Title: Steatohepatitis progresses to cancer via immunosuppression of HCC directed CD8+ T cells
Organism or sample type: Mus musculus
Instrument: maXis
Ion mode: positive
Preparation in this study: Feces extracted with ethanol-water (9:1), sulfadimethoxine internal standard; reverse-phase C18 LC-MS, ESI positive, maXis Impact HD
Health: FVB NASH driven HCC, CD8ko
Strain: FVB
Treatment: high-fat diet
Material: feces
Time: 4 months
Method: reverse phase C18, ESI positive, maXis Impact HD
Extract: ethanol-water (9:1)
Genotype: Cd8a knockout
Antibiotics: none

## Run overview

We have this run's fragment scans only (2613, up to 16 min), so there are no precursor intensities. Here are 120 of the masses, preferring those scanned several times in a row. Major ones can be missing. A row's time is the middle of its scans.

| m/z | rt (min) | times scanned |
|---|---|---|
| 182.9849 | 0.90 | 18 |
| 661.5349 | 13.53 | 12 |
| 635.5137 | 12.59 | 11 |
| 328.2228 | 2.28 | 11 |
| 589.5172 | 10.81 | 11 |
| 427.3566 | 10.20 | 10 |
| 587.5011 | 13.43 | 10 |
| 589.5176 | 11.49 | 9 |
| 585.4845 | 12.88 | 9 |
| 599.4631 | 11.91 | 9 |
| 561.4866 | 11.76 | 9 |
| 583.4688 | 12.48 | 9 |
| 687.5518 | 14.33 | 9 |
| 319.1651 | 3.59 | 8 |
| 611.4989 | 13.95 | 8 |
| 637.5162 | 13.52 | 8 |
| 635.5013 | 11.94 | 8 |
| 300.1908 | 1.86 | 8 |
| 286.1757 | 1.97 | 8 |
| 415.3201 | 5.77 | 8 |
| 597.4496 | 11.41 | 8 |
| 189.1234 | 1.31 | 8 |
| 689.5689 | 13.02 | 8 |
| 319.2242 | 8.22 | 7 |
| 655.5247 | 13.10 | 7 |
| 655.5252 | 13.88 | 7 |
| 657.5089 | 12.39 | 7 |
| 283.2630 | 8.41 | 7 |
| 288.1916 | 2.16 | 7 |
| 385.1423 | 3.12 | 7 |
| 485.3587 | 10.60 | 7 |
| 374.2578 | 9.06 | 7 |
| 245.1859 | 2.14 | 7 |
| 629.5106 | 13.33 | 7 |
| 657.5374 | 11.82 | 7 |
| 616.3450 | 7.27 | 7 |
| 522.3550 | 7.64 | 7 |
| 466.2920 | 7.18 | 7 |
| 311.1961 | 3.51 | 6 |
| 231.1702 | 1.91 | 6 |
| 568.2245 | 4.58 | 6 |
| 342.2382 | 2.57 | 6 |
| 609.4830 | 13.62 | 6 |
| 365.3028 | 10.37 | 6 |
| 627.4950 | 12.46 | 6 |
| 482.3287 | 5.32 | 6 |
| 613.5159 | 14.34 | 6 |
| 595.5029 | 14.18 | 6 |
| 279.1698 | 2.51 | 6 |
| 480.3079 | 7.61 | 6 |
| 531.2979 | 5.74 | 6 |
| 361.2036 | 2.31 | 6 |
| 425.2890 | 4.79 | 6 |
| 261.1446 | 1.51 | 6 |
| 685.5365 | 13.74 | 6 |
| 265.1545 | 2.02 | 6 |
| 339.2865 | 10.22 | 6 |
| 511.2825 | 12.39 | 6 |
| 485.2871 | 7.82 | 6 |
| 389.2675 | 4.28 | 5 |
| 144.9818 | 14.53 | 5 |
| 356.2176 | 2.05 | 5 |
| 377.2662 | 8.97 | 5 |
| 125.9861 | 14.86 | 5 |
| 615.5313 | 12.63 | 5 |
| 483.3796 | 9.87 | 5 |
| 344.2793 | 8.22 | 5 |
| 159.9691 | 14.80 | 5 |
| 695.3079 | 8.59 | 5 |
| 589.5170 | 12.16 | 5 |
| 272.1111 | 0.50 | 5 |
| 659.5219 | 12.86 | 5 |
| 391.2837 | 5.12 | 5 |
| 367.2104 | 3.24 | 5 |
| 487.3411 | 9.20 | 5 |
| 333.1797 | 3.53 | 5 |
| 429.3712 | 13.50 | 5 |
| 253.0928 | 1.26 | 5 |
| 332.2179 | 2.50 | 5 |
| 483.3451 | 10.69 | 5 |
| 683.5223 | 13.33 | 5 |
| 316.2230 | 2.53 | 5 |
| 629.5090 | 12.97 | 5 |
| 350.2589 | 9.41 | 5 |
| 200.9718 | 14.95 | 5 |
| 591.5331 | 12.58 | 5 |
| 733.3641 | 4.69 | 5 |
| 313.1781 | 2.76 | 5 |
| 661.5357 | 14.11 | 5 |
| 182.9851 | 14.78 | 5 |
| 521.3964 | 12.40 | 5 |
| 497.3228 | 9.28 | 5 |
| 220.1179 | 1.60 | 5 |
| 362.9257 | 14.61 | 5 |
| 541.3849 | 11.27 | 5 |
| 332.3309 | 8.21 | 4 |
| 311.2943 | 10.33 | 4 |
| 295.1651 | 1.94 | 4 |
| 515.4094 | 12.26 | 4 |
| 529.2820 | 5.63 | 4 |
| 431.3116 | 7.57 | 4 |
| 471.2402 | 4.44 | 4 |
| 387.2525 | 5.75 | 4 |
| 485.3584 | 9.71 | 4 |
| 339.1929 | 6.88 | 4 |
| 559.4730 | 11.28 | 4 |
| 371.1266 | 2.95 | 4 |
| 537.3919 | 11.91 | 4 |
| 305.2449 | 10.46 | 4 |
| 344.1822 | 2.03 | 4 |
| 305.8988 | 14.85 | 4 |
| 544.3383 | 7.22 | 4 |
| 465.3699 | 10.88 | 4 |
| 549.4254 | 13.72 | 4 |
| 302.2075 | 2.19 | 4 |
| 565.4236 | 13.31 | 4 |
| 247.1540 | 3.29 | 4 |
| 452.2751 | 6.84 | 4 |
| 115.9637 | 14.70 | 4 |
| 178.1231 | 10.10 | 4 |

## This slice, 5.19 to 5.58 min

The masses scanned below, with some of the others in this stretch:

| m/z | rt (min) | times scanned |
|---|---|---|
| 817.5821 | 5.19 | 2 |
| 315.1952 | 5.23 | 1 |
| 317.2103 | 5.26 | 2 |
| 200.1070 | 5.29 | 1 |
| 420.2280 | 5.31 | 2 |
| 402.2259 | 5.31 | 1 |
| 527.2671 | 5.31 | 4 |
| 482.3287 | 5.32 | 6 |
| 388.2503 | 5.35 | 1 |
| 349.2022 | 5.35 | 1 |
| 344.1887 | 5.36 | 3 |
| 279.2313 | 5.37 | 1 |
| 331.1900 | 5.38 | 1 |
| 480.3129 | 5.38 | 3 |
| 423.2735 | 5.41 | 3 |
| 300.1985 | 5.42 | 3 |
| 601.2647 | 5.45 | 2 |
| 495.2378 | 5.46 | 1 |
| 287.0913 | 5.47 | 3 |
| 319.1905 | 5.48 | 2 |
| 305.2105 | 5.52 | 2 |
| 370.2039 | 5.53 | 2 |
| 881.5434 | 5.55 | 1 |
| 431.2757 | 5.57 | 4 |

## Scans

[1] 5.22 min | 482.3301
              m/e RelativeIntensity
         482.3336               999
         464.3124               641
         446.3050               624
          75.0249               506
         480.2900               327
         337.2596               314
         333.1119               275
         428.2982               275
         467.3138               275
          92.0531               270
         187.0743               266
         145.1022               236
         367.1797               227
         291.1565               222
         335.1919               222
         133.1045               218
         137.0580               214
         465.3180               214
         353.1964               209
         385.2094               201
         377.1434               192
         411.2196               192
Mass differences fit 3 H2O to 428.2982. Formula: undetermined. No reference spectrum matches.

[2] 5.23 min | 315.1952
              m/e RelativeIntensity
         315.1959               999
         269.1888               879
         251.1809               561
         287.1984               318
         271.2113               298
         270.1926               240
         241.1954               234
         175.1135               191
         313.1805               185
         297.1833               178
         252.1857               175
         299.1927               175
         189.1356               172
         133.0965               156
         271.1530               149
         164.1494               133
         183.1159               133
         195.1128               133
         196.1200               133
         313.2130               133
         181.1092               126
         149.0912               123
Mass differences fit CH2O2 to 269.1888, C2H2O3 to 241.1954. Assigned product ions: 269.1888 C19H25O+, 241.1954 C18H25+. Composition C20H27O3+; not identified further.

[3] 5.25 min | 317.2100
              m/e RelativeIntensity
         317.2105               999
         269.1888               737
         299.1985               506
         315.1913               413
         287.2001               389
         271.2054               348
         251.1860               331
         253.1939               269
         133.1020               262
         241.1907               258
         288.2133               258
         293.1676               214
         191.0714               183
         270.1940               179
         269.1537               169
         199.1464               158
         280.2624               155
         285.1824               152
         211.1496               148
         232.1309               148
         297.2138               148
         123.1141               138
Mass differences fit H2O to 299.1985, CH2O to 287.2001, CH2O2 to 271.2054, CH2O2 + H2O to 253.1939. Peaks explained: 287.2001 C19H27O2+, 271.2054 C19H27O+, 269.1888 C19H25O+, 133.1020 C10H13+. Best ion formula, uncertain: C20H29O3+.

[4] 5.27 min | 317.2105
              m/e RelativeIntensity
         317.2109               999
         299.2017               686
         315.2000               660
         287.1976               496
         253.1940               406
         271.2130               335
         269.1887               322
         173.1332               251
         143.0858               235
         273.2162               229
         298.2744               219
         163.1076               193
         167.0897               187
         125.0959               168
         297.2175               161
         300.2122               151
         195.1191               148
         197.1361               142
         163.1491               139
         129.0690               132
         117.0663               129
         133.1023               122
Mass differences fit CH2O2 + H2O to 253.1940. Fragments: 253.1940 C19H25+, 173.1332 C13H17+, 143.0858 C11H11+, 125.0959 C8H13O+. C20H29O3+; most likely C20H28O3 as [M+H]+. No structure assigned.

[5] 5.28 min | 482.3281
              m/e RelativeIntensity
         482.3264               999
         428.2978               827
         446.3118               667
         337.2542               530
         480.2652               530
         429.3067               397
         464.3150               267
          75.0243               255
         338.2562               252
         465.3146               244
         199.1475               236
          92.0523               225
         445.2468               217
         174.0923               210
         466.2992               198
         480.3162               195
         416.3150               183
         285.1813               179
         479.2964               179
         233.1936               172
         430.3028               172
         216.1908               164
Mass differences fit 3 H2O to 428.2978. Formula: undetermined. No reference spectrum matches.

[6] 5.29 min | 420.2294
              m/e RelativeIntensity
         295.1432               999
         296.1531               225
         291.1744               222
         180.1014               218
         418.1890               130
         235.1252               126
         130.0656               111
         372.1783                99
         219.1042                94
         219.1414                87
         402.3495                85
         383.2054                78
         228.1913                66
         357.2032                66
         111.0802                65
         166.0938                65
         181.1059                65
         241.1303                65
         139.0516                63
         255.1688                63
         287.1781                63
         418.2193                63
Best ion formula, uncertain: C25H30N3O3+. This scan alone may not settle the call.

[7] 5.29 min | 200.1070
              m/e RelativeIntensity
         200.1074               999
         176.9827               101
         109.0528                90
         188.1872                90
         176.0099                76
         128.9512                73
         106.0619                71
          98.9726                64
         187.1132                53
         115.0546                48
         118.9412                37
Best ion formula, uncertain: C13H14NO+.

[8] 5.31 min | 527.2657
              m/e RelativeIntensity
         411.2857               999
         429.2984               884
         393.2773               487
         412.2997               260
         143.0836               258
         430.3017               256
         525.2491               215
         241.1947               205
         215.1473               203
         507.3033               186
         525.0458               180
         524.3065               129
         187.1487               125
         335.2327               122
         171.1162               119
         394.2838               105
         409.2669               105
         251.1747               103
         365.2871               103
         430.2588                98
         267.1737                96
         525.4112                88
Composition C27H43O8S+; not identified further. This scan alone may not settle the call. Some main peaks are unassigned, so the spectrum may be mixed.

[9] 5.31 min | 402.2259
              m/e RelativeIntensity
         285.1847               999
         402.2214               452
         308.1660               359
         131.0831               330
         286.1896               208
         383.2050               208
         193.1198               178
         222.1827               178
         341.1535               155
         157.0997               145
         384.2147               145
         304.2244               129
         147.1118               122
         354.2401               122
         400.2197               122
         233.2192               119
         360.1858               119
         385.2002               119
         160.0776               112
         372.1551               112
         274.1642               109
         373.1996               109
Mass differences fit NH3 to 385.2002, H2O to 384.2147. Formula: undetermined. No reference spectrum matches.

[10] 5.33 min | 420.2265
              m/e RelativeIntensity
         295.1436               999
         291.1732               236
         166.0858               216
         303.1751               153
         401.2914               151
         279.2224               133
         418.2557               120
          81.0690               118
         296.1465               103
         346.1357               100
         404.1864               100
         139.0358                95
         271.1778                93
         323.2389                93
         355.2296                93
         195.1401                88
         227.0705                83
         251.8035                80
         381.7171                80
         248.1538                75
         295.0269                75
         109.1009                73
Best ion formula, uncertain: C25H30N3O3+. This scan alone may not settle the call.

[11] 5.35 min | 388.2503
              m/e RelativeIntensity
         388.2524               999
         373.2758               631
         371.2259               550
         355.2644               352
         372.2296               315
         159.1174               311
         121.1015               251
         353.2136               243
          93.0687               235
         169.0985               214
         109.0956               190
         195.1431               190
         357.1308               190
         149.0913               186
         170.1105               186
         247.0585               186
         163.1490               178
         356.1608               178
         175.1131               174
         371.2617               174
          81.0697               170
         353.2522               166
Mass differences fit H2O + NH3 to 353.2136. Low-mass fragments fit 121.1015 C9H13+, 81.0697 C6H9+. Formula: undetermined. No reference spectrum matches.

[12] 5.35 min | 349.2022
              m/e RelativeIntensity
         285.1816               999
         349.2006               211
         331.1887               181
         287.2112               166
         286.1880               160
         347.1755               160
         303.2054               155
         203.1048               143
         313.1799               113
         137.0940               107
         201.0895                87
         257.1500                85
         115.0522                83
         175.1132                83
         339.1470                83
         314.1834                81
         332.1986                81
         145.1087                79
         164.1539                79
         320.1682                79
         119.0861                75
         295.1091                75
Best ion formula, uncertain: C20H29O5+. This scan alone may not settle the call. Some main peaks are unassigned, so the spectrum may be mixed.

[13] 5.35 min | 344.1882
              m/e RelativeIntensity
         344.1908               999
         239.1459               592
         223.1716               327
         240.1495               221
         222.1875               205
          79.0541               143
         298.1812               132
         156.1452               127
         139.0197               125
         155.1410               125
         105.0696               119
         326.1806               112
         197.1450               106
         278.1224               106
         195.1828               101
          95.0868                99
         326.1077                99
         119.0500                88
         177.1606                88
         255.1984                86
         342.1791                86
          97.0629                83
Best ion formula, uncertain: C17H30NO4S+. This scan alone may not settle the call.

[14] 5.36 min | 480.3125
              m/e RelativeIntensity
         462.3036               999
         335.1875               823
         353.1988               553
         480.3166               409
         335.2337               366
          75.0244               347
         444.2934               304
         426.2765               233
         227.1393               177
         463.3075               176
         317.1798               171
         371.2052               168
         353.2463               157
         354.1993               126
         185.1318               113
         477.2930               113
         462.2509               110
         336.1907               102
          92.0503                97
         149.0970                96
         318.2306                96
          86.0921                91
Best ion formula, uncertain: C27H46NO4S+. This scan alone may not settle the call.

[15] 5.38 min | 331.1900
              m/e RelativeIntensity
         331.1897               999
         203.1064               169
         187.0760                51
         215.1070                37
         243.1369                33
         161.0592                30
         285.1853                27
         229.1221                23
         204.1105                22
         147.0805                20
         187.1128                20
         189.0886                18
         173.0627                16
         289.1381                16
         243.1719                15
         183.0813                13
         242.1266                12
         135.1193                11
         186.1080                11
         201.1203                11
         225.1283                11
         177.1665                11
Mass differences fit CH2O2 to 285.1853. Assigned product ions: 243.1369 C16H19O2+, 215.1070 C14H15O2+, 203.1064 C13H15O2+, 187.0760 C12H11O2+. C20H27O4+; most likely C20H26O4 as [M+H]+. No structure assigned.
Candidates for C20H26O4 [M+H]+, with the chance of each: CC(C)c1cc2c(cc1O)C(=O)CC1C(C)(C(=O)O)CCCC21C (0.18); none of these (0.82)

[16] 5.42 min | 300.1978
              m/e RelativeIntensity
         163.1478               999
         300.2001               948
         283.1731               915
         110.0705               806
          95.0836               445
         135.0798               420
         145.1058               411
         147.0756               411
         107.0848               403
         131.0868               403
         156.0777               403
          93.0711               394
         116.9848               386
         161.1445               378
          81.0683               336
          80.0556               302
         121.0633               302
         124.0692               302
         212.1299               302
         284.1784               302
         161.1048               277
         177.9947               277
Best ion formula, uncertain: C16H30NO2S+. This scan alone may not settle the call.

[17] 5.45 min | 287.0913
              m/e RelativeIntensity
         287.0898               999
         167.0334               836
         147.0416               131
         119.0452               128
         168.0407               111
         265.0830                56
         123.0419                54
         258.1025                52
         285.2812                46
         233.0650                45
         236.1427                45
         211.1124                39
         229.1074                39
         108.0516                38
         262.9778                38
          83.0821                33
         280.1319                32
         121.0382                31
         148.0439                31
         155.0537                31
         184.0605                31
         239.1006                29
[M+H]+ of C16H14O5; a weak lead is Sakuranetin, COc1cc(O)c2c(c1)OC(c1ccc(O)cc1)CC2=O or something close to it.
Candidates for C16H14O5 [M+H]+, with the chance of each: Sakuranetin, COc1cc(O)c2c(c1)OC(c1ccc(O)cc1)CC2=O (0.34); Poriol, Cc1c(O)cc2c(c1O)C(=O)CC(c1ccc(O)cc1)O2 (0.15); COc1cc(O)c2c(c1)C(=O)CC(c1ccc(O)cc1)O2 (0.05); COc1cc(O)c2c(c1)OC(c1cccc(O)c1)CC2=O (in silico) (0.03); none of these (0.43)

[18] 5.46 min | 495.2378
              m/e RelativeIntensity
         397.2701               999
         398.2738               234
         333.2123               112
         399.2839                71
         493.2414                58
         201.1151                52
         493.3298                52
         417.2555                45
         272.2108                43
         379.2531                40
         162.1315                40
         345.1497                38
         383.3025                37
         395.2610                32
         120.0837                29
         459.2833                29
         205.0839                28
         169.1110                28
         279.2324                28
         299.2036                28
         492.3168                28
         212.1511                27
Best ion formula, uncertain: C24H40NaO7S+.

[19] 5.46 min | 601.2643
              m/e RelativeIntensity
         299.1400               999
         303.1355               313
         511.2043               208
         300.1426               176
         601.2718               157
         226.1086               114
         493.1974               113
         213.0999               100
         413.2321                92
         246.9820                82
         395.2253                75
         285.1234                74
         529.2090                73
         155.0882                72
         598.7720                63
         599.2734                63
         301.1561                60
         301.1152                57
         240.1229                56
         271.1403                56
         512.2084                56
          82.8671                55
Fragments: 493.1974 C27H29N2O7+, 299.1400 C17H19N2O3+, 285.1234 C16H17N2O3+. Best ion formula, uncertain: C33H37N4O7+.

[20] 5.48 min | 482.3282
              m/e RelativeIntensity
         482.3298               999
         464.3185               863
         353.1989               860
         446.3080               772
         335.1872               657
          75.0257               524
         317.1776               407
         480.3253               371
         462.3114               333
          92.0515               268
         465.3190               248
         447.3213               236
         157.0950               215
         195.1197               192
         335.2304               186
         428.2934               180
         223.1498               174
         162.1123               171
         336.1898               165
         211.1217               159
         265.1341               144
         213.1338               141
Mass differences fit H2O to 464.3185, 2 H2O to 446.3080. Composition C27H48NO4S+; not identified further. This scan alone may not settle the call.

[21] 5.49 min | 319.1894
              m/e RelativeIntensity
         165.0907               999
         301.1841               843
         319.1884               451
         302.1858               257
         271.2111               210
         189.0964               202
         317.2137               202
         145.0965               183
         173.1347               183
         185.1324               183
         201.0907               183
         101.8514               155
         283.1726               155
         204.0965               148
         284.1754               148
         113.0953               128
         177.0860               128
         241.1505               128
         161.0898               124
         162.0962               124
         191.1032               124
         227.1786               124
Peaks explained: 201.0907 C13H13O2+, 185.1324 C14H17+, 165.0907 C10H13O2+, 113.0953 C7H13O+. Best ion formula, uncertain: C19H27O4+. Some main peaks are unassigned, so the spectrum may be mixed.

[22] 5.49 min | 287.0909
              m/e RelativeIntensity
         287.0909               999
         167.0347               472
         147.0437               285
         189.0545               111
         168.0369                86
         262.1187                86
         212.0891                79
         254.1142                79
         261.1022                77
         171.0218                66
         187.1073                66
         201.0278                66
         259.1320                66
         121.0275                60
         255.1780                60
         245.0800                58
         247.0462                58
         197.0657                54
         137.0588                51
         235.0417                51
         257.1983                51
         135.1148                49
Mass differences fit C2H2O to 245.0800. Peaks explained: 167.0347 C8H7O4+, 147.0437 C9H7O2+. C16H15O5+; most likely C16H14O5 as [M+H]+. No structure assigned.

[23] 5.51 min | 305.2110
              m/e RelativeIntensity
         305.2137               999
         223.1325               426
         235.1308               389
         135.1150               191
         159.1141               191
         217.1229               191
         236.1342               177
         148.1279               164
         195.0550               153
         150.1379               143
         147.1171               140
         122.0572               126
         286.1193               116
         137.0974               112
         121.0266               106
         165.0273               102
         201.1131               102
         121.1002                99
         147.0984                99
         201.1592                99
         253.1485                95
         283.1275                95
Low-mass fragments fit 147.1171 C11H15+. Formula: undetermined. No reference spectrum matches.

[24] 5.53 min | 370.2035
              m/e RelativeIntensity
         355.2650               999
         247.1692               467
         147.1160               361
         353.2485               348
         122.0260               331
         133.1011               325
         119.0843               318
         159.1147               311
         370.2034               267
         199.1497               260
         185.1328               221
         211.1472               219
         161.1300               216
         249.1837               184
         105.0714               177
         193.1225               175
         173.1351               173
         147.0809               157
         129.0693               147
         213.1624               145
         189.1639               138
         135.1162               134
Low-mass fragments fit 135.1162 C10H15+, 133.1011 C10H13+, 129.0693 C10H9+. Formula: undetermined. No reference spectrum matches.

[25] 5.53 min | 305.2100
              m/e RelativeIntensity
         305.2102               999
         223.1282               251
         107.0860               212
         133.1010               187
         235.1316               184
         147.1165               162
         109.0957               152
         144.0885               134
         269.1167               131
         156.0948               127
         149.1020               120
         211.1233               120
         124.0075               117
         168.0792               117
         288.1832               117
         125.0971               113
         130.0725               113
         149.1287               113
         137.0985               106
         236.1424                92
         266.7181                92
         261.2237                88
Composition C19H29O3+; not identified further. This scan alone may not settle the call.

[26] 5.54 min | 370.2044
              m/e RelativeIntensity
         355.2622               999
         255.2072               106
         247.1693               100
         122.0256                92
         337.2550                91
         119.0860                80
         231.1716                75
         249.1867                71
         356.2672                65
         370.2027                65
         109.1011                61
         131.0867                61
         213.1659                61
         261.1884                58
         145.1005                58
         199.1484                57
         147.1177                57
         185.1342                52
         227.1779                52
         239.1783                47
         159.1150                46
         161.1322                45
Assigned ions: 261.1884 C14H29O2S+, 247.1693 C16H23O2+, 199.1484 C15H19+, 145.1005 C11H13+, 119.0860 C9H11+, 109.1011 C8H13+. Best ion formula, uncertain: C19H32NO4S+. Some main peaks are unassigned, so the spectrum may be mixed.

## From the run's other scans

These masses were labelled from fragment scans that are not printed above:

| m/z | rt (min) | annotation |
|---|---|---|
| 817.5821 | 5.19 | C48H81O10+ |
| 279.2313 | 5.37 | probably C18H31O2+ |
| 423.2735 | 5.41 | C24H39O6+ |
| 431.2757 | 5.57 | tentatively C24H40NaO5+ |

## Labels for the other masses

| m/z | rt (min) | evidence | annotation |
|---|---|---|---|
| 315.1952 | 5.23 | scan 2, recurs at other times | probably C20H27O3+ (perhaps background, or a peak's tail) |
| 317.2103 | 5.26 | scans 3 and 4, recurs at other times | probably C20H28O3 [M+H]+ (perhaps background, or a peak's tail) |
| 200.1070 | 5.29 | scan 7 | tentatively C13H14NO+ |
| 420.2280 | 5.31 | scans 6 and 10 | tentatively C25H30N3O3+ |
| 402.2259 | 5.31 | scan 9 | unknown |
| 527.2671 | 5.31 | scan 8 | probably C27H43O8S+ (the spectrum may be mixed) |
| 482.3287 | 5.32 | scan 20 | probably C27H48NO4S+ |
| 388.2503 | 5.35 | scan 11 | unknown |
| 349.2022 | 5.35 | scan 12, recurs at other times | tentatively C20H29O5+ (the spectrum may be mixed) (perhaps background, or a peak's tail) |
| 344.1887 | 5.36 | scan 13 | tentatively C17H30NO4S+ |
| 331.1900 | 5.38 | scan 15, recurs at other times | probably C20H26O4 [M+H]+ (perhaps background, or a peak's tail) |
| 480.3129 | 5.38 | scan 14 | tentatively C27H46NO4S+ |
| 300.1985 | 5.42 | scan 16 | tentatively C16H30NO2S+ |
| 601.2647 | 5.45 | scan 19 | tentatively C33H37N4O7+ |
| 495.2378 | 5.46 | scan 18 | tentatively C24H40NaO7S+ |
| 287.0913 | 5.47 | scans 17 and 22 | tentatively Sakuranetin or an isomer, C16H14O5 [M+H]+ |
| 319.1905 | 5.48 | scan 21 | tentatively C19H27O4+ (the spectrum may be mixed) |
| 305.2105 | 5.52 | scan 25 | probably C19H29O3+ |
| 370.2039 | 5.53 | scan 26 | tentatively C19H32NO4S+ (the spectrum may be mixed) |
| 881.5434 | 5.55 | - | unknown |